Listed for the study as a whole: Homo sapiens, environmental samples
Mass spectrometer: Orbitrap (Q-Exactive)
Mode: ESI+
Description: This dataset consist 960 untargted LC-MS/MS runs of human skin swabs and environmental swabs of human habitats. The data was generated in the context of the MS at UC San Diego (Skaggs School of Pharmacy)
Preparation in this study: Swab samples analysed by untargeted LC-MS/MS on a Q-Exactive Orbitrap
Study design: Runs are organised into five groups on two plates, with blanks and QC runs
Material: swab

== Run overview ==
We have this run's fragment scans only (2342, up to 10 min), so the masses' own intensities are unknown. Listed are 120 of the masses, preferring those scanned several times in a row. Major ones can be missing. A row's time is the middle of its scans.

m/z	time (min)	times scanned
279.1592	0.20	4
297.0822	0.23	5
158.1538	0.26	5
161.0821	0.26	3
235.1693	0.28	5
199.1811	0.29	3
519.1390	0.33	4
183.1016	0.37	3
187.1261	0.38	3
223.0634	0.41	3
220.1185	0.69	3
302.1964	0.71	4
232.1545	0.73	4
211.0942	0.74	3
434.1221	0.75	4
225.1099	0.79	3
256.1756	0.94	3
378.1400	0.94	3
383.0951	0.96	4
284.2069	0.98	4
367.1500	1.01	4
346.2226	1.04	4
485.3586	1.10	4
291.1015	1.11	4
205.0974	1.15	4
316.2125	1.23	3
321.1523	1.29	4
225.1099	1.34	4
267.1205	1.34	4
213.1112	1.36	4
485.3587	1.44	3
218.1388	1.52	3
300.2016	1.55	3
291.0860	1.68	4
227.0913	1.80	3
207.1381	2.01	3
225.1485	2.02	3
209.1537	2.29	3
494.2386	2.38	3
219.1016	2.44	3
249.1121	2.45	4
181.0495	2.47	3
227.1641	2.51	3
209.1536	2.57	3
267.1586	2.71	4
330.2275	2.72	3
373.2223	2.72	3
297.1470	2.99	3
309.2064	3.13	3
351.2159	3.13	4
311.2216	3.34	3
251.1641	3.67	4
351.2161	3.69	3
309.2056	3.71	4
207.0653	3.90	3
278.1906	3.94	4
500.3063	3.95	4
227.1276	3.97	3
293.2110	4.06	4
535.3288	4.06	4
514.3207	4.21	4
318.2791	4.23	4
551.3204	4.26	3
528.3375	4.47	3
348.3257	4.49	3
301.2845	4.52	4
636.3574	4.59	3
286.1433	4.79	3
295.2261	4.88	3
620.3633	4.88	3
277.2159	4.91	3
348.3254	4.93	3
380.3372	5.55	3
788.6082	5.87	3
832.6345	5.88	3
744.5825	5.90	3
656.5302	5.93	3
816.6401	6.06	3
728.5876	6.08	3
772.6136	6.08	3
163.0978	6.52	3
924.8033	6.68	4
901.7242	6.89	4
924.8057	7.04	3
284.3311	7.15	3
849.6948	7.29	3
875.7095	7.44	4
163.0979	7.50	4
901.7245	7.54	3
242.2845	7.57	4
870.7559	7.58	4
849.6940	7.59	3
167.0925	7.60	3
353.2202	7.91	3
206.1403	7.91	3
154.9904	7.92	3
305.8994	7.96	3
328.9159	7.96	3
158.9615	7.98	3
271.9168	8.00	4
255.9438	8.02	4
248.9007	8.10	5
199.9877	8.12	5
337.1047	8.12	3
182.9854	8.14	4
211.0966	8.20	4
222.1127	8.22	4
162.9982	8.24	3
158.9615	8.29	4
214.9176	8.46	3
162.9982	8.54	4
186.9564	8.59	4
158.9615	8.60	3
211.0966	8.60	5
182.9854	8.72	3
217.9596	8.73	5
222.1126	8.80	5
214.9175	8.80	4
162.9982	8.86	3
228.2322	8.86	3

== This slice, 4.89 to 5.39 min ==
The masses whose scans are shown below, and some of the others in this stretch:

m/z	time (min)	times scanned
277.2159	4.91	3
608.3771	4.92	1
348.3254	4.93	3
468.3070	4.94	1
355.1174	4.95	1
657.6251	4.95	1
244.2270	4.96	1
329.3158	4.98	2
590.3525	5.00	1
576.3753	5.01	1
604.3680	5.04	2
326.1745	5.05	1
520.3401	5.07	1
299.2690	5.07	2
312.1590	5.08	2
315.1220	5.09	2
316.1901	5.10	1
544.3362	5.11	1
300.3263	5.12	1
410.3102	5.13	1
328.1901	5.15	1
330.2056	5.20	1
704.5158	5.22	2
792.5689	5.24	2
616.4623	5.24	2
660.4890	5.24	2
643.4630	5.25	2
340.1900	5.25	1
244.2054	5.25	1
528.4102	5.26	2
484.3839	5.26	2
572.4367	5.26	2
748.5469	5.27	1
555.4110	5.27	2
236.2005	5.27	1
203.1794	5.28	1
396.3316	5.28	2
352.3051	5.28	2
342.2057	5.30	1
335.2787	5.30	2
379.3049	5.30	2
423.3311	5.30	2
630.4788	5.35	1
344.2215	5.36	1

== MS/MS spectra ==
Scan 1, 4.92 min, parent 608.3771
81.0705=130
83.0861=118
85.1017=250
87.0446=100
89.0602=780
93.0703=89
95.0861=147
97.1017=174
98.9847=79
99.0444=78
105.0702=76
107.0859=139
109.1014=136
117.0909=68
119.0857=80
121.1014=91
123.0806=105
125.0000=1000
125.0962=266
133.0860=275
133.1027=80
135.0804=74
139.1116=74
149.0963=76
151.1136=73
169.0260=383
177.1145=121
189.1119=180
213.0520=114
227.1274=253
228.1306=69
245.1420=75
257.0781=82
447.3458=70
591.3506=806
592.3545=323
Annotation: Ion C26H59NO12P+, likely [M+NH4]+ of C26H55O12P; structure open. Class: Organic phosphoric acids and derivatives.
Candidates for C26H55O12P [M+NH4]+, with the chance of each: CCCCCCCCCCOCCOCCOCCOCCOCCOCCOCCOCCOP(=O)(O)O (in silico): 0.13; something else: 0.87
Peaks: 81.0705: C6H9+; 83.0861: C6H11+; 85.1017: C6H13+; 87.0446: C4H7O2+; 89.0602: C4H9O2+; 93.0703: C7H9+; 95.0861: C7H11+; 97.1017: C7H13+; 98.9847: H4O4P+; 99.0444: C5H7O2+; 105.0702: C8H9+; 107.0859: C8H11+; 109.1014: C8H13+; 117.0909: C6H13O2+; 119.0857: C9H11+; 121.1014: C9H13+; 123.0806: C8H11O+; 125.0000: C2H6O4P+; 125.0962: C8H13O+; 135.0804: C9H11O+; 139.1116: C9H15O+; 149.0963: C10H13O+; 169.0260: C4H10O5P+; 177.1145: C11H15NO+•; 189.1119: C9H17O4+; 213.0520: C6H14O6P+; 227.1274: C12H19O4+; 257.0781: C8H18O7P+; 591.3506: C26H56O12P+ loss of NH3

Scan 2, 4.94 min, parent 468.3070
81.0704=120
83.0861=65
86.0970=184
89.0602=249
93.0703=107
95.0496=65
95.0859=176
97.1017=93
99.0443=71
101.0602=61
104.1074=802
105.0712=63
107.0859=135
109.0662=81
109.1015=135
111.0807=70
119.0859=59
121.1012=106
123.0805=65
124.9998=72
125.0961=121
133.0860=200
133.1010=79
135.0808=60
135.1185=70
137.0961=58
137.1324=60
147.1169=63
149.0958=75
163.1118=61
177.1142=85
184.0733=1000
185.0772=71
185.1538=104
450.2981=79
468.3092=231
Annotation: lysophosphatidylcholine; LPC 14:0; C22H46NO7P; [M+H]+.
Peaks: 81.0704: C6H9+; 83.0861: C6H11+; 86.0970: C5H12N+; 89.0602: C4H9O2+; 93.0703: C7H9+; 95.0496: C6H7O+; 95.0859: C7H11+; 97.1017: C7H13+; 99.0443: C5H7O2+; 101.0602: C5H9O2+; 104.1074: C5H14NO+; 107.0859: C8H11+; 109.1015: C8H13+; 111.0807: C7H11O+; 119.0859: C9H11+; 121.1012: C9H13+; 123.0805: C8H11O+; 124.9998: C2H6O4P+; 125.0961: C8H13O+; 135.0808: C9H11O+; 137.0961: C9H13O+; 137.1324: C10H17+; 147.1169: C11H15+; 149.0958: C10H13O+; 163.1118: C11H15O+; 184.0733: C5H15NO4P+; 185.1538: C11H21O2+; 450.2981: C22H45NO6P+ loss of H2O; 468.3092: C22H47NO7P+ precursor

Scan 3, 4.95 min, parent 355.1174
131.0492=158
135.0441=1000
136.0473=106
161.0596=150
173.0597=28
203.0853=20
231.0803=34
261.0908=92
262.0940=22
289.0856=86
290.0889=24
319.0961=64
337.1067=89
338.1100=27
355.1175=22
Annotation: Likely Hinokinin, O=C1OCC(Cc2ccc3c(c2)OCO3)C1Cc1ccc2c(c1)OCO2 (C20H18O6, [M+H]+).
Candidates for C20H18O6 [M+H]+, with the chance of each: Hinokinin, O=C1OCC(Cc2ccc3c(c2)OCO3)C1Cc1ccc2c(c1)OCO2: 0.78; something else: 0.22
Peaks: 131.0492: C9H7O+; 135.0441: C8H7O2+ methylenedioxybenzyl or methoxybenzoyl; 161.0596: C10H9O2+; 261.0908: C18H13O2+ loss of C2H6O4; 289.0856: C19H13O3+; 319.0961: C20H15O4+ loss of 2 H2O; 337.1067: C20H17O5+ loss of H2O; 355.1175: C20H19O6+ precursor

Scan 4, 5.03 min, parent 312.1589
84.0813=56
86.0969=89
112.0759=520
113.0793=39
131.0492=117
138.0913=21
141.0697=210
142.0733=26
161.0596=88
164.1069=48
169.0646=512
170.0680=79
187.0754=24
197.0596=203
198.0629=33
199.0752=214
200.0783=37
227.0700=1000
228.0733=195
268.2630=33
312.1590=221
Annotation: Likely Piperettine, O=C(C=CC=CC=Cc1ccc2c(c1)OCO2)N1CCCCC1 (C19H21NO3, [M+H]+).
Candidates for C19H21NO3 [M+H]+, with the chance of each: Piperettine, O=C(C=CC=CC=Cc1ccc2c(c1)OCO2)N1CCCCC1: 0.72; something else: 0.28
Peaks: 84.0813: C5H10N+ tetrahydropyridinium (piperidine type); 86.0969: C5H12N+ (*N1CCCCC1); 112.0759: C6H10NO+ (*C(=O)N1CCCCC1); 131.0492: C9H7O+; 141.0697: C11H9+; 161.0596: C10H9O2+; 164.1069: C10H14NO+ (*C=CC=CC(=O)N1CCCCC1); 169.0646: C12H9O+; 197.0596: C13H9O2+; 199.0752: C13H11O2+ (*C=CC=CC=Cc1ccc2c(c1)OCO2); 227.0700: C14H11O3+ (*C(=O)C=CC=CC=Cc1ccc2c(c1)OCO2); 312.1590: C19H22NO3+ precursor

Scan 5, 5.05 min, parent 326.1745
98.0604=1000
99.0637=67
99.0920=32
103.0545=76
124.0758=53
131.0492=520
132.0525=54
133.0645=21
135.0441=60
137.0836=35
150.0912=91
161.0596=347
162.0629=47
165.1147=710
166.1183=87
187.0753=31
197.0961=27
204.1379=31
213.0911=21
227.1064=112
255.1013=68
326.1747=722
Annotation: Likely O=C(C=CC=CCCC=Cc1ccc2c(c1)OCO2)N1CCCC1 (C20H23NO3, [M+H]+).
Candidates for C20H23NO3 [M+H]+, with the chance of each: O=C(C=CC=CCCC=Cc1ccc2c(c1)OCO2)N1CCCC1: 0.71; something else: 0.29
Peaks: 98.0604: C5H8NO+ (*C(=O)N1CCCC1); 103.0545: C8H7+; 124.0758: C7H10NO+ (*C=CC(=O)N1CCCC1); 131.0492: C9H7O+; 135.0441: C8H7O2+; 150.0912: C9H12NO+ (*C=CC=CC(=O)N1CCCC1); 161.0596: C10H9O2+ (*CC=Cc1ccc2c(c1)OCO2); 165.1147: C10H15NO+•; 227.1064: C15H15O2+ (*C=CC=CCCC=Cc1ccc2c(c1)OCO2); 255.1013: C16H15O3+ (*C(=O)C=CC=CCCC=Cc1ccc2c(c1)OCO2); 326.1747: C20H24NO3+ precursor

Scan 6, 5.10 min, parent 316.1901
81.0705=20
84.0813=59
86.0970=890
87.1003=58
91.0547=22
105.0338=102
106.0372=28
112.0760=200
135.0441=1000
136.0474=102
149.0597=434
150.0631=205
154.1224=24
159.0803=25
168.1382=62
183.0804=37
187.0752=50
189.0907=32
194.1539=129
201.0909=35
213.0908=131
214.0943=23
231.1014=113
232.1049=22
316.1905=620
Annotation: Tentative: piperettine (C19H25NO3, [M+H]+), C(CCCC=Cc1ccc2c(c1)OCO2)C(=O)N1CCCCC1, or a close isomer.
Peaks: 81.0705: C6H9+; 84.0813: C5H10N+; 86.0970: C5H12N+; 112.0760: C6H10NO+; 135.0441: C8H7O2+; 187.0752: C12H11O2+; 189.0907: C12H13O2+; 194.1539: C12H20NO+; 213.0908: C14H13O2+; 231.1014: C14H15O3+ loss of C5H11N; 316.1905: C19H26NO3+ precursor

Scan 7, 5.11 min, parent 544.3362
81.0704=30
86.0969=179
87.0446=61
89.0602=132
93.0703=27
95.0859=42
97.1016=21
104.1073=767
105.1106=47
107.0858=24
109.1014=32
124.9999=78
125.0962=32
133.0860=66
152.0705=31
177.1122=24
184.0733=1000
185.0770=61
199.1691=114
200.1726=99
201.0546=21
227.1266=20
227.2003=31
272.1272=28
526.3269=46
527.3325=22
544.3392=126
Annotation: Tentatively the lipid LPC 20:4 (C28H50NO7P, [M+H]+).
Peaks: 86.0969: C5H12N+; 87.0446: C4H7O2+; 95.0859: C7H11+; 104.1073: C5H14NO+; 124.9999: C2H6O4P+; 184.0733: C5H15NO4P+; 199.1691: C12H23O2+; 544.3392: C28H51NO7P+ precursor

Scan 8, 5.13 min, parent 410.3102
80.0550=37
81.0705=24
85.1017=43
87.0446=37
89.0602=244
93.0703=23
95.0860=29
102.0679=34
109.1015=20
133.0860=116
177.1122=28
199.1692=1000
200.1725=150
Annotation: Ion C20H44NO7+, likely [M+NH4]+ of C20H40O7; structure open.
Candidates for C20H40O7 [M+NH4]+, with the chance of each: CCCCCCCCCC(=O)OCCOCCOCCOCCOCCO: 0.41; something else: 0.59
Peaks: 85.1017: C6H13+; 89.0602: C4H9O2+; 199.1692: C12H23O2+

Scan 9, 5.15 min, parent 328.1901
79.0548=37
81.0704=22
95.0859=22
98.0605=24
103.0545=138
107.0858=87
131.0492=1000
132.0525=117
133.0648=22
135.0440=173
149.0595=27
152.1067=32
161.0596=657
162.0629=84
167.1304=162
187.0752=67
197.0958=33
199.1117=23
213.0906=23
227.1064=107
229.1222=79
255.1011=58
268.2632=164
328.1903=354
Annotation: The ion is C20H26NO3+.
Peaks: 103.0545: C8H7+; 107.0858: C8H11+; 131.0492: C9H7O+; 135.0440: C8H7O2+; 161.0596: C10H9O2+; 187.0752: C12H11O2+; 227.1064: C15H15O2+; 229.1222: C15H17O2+ loss of C5H9NO; 255.1011: C16H15O3+ loss of C4H11N; 328.1903: C20H26NO3+ precursor

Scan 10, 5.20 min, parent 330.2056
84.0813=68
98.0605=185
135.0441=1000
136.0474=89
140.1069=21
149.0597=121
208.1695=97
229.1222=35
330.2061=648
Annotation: [M+H]+ of C20H27NO3; best candidate, uncertain: Piperamide-C9:1, O=C(CCCCCCC=Cc1ccc2c(c1)OCO2)N1CCCC1. Class: Benzodioxoles.
Candidates for C20H27NO3 [M+H]+, with the chance of each: Piperamide-C9:1, O=C(CCCCCCC=Cc1ccc2c(c1)OCO2)N1CCCC1: 0.62; something else: 0.38
Peaks: 84.0813: C5H10N+; 98.0605: C5H8NO+; 135.0441: C8H7O2+; 149.0597: C9H9O2+; 208.1695: C13H22NO+; 330.2061: C20H28NO3+ precursor

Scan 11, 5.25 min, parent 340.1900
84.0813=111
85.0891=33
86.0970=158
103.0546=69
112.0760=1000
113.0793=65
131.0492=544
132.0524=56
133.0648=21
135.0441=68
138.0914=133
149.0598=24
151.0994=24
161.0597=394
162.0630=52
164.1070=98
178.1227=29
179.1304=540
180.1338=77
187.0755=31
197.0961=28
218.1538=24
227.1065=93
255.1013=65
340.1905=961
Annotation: The ion is C21H26NO3+. Class: Benzodioxoles.
Peaks: 84.0813: C5H10N+; 86.0970: C5H12N+; 103.0546: C8H7+; 112.0760: C6H10NO+; 131.0492: C9H7O+; 135.0441: C8H7O2+; 138.0914: C8H12NO+; 161.0597: C10H9O2+; 164.1070: C10H14NO+; 179.1304: C11H17NO+•; 227.1065: C15H15O2+; 255.1013: C16H15O3+ loss of C5H11N; 340.1905: C21H26NO3+ precursor

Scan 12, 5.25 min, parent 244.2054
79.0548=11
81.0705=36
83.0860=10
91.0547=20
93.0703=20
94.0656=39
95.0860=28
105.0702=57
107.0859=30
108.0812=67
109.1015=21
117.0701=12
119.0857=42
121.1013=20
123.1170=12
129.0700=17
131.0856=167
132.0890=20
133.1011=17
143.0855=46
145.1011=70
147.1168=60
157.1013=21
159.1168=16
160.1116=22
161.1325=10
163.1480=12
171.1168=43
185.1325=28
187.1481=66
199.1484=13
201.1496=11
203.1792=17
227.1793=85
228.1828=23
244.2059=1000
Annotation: The ion is C17H26N+.
Peaks: 79.0548: C6H7+; 81.0705: C6H9+; 83.0860: C6H11+; 91.0547: C7H7+; 93.0703: C7H9+; 94.0656: C6H8N+; 95.0860: C7H11+; 105.0702: C8H9+; 107.0859: C8H11+; 108.0812: C7H10N+; 109.1015: C8H13+; 117.0701: C9H9+; 119.0857: C9H11+; 121.1013: C9H13+; 123.1170: C9H15+; 129.0700: C10H9+; 131.0856: C10H11+; 143.0855: C11H11+; 145.1011: C11H13+ loss of C6H13N; 147.1168: C11H15+ loss of C6H11N; 157.1013: C12H13+ loss of C5H13N; 159.1168: C12H15+ loss of C5H11N; 160.1116: C11H14N+ loss of C6H12; 161.1325: C12H17+ loss of C5H9N; 163.1480: C12H19+ loss of C5H7N; 171.1168: C13H15+ loss of C4H11N; 185.1325: C14H17+ loss of C3H9N; 187.1481: C14H19+ loss of C3H7N; 199.1484: C15H19+ loss of C2H7N; 203.1792: C15H23+ loss of C2H3N; 227.1793: C17H23+ loss of NH3; 244.2059: C17H26N+ precursor

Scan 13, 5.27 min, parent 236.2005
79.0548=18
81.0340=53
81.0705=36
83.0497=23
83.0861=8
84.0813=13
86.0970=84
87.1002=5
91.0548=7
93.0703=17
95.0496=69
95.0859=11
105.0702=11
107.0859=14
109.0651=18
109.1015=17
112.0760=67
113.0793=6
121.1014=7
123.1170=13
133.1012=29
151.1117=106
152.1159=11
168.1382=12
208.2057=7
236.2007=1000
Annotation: Tentatively the lipid FA 10:2 amide of piperidine (C15H25NO, [M+H]+).
Peaks: 79.0548: C6H7+; 81.0340: C5H5O+; 81.0705: C6H9+; 83.0497: C5H7O+; 83.0861: C6H11+; 84.0813: C5H10N+; 86.0970: C5H12N+; 91.0548: C7H7+; 93.0703: C7H9+; 95.0496: C6H7O+; 95.0859: C7H11+; 105.0702: C8H9+; 107.0859: C8H11+; 109.0651: C7H9O+; 109.1015: C8H13+; 112.0760: C6H10NO+; 121.1014: C9H13+; 123.1170: C9H15+; 151.1117: C10H15O+ loss of C5H11N; 168.1382: C10H18NO+ loss of C5H8; 208.2057: C14H26N+ loss of CO; 236.2007: C15H26NO+ precursor

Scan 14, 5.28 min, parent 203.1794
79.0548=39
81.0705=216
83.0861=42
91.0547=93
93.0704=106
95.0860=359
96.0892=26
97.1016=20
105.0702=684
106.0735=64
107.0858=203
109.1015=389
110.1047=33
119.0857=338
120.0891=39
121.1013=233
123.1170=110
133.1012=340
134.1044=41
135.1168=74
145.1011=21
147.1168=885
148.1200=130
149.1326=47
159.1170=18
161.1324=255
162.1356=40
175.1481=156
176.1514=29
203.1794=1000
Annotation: The ion is C15H23+.
Peaks: 79.0548: C6H7+; 81.0705: C6H9+; 83.0861: C6H11+; 91.0547: C7H7+; 93.0704: C7H9+; 95.0860: C7H11+; 105.0702: C8H9+ loss of C7H14; 107.0858: C8H11+ loss of C7H12; 109.1015: C8H13+ loss of C7H10; 119.0857: C9H11+ loss of C6H12; 121.1013: C9H13+ loss of C6H10; 123.1170: C9H15+ loss of C6H8; 135.1168: C10H15+ loss of C5H8; 147.1168: C11H15+ loss of C4H8; 149.1326: C11H17+ loss of C4H6; 161.1324: C12H17+ loss of C3H6; 175.1481: C13H19+ loss of C2H4; 203.1794: C15H23+ precursor

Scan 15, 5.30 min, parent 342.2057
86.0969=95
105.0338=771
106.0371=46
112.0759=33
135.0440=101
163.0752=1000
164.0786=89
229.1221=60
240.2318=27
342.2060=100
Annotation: The ion is C21H28NO3+.
Peaks: 86.0969: C5H12N+; 105.0338: C7H5O+; 135.0440: C8H7O2+; 163.0752: C10H11O2+; 229.1221: C15H17O2+; 342.2060: C21H28NO3+ precursor

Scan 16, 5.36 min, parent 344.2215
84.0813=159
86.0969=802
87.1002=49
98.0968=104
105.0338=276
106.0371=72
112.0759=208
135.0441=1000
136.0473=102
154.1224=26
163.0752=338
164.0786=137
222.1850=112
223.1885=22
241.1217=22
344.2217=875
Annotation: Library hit: Piperolein B; C21H29NO3; [M+H]+; O1COc2cc(C=CCCCCCCC(=O)N3CCCCC3)ccc21. No standard was run, so an isomer is possible.
Peaks: 84.0813: C5H10N+ tetrahydropyridinium (piperidine type); 86.0969: C5H12N+ (*N1CCCCC1); 98.0968: C6H12N+; 112.0759: C6H10NO+ (*C(=O)N1CCCCC1); 135.0441: C8H7O2+; 154.1224: C9H16NO+ (*CCCC(=O)N1CCCCC1); 163.0752: C10H11O2+ (*CC=Cc1ccc2c(c1)OCO2); 222.1850: C14H24NO+ (*C=CCCCCCCC(=O)N1CCCCC1); 241.1217: C16H17O2+; 344.2217: C21H30NO3+ precursor

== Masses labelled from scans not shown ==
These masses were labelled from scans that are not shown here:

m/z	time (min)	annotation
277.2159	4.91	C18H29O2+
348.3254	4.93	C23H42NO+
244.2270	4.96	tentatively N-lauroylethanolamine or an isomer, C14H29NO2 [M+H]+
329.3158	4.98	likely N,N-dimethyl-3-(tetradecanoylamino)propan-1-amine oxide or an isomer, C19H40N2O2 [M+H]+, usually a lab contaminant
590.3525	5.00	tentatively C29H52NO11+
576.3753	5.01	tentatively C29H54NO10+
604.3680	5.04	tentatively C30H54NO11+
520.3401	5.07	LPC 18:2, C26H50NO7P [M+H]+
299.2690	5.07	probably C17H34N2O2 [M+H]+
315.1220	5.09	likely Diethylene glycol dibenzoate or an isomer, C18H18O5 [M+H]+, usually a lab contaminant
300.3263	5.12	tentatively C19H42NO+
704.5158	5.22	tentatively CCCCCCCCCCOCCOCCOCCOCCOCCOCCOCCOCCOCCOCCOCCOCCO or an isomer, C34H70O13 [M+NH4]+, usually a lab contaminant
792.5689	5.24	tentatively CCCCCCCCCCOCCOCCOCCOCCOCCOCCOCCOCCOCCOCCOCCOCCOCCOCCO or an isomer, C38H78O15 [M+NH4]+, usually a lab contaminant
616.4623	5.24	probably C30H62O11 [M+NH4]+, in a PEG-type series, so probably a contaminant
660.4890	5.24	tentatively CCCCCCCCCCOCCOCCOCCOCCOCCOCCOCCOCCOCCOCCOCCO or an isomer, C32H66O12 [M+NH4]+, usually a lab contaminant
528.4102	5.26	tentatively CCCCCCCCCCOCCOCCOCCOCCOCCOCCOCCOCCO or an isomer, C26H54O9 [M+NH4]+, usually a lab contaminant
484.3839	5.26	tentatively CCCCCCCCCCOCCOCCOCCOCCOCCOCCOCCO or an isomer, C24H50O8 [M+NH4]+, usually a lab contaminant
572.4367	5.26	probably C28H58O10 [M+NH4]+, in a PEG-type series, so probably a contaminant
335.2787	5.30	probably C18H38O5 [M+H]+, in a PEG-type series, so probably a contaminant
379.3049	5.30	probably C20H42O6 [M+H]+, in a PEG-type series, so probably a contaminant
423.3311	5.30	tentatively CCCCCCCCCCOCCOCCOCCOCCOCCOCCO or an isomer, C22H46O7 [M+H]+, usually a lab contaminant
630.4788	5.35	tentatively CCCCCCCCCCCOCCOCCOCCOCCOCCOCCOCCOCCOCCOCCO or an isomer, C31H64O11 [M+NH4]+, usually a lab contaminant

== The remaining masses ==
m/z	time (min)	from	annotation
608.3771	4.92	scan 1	probably C26H55O12P [M+NH4]+
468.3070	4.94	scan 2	LPC 14:0, C22H46NO7P [M+H]+
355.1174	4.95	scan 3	likely Hinokinin, C20H18O6 [M+H]+
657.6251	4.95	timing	probably [2M+H]+ of the molecule that gives 329.3158 (C19H40N2O2), usually a lab contaminant
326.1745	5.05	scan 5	likely O=C(C=CC=CCCC=Cc1ccc2c(c1)OCO2)N1CCCC1, C20H23NO3 [M+H]+
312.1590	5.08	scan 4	likely Piperettine, C19H21NO3 [M+H]+
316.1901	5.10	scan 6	tentatively piperettine or an isomer, C19H25NO3 [M+H]+
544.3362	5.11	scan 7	tentatively LPC 20:4, C28H50NO7P [M+H]+
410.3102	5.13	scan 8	probably C20H40O7 [M+NH4]+
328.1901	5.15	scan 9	C20H26NO3+
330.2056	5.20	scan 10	tentatively Piperamide-C9:1, C20H27NO3 [M+H]+
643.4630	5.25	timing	probably [M+H]+ of the molecule that gives 660.4890 (tentatively CCCCCCCCCCOCCOCCOCCOCCOCCOCCOCCOCCOCCOCCOCCO or an isomer), usually a lab contaminant
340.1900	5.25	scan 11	C21H26NO3+
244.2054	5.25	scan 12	C17H26N+
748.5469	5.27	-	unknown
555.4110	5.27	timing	probably [M+H]+ of the molecule that gives 572.4367 (C28H58O10), in a PEG-type series, so probably a contaminant
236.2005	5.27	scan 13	tentatively FA 10:2 amide of piperidine, C15H25NO [M+H]+
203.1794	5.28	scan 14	C15H23+
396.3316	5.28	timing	probably [M+NH4]+ of the molecule that gives 379.3049 (C20H42O6), in a PEG-type series, so probably a contaminant
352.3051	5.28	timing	probably [M+NH4]+ of the molecule that gives 335.2787 (C18H38O5), in a PEG-type series, so probably a contaminant
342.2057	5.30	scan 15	C21H28NO3+
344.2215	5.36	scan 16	putatively Piperolein B, C21H29NO3 [M+H]+

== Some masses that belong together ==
- At 4.98 min, 2 masses probably come from one molecule, likely N,N-dimethyl-3-(tetradecanoylamino)propan-1-amine oxide or an isomer (C19H40N2O2), usually a lab contaminant: 329.3158 [M+H]+ and 657.6251 [2M+H]+.
- At 5.24 min, 2 masses probably come from one molecule, tentatively CCCCCCCCCCOCCOCCOCCOCCOCCOCCOCCOCCOCCOCCOCCO or an isomer (C32H66O12), usually a lab contaminant: 660.4890 [M+NH4]+ and 643.4630 [M+H]+.
- At 5.26 min, 2 masses probably come from one molecule, C28H58O10, in a PEG-type series, so probably a contaminant: 572.4367 [M+NH4]+ and 555.4110 [M+H]+.
- At 5.30 min, 2 masses probably come from one molecule, C18H38O5, in a PEG-type series, so probably a contaminant: 335.2787 [M+H]+ and 352.3051 [M+NH4]+.
- At 5.30 min, 2 masses probably come from one molecule, C20H42O6, in a PEG-type series, so probably a contaminant: 379.3049 [M+H]+ and 396.3316 [M+NH4]+.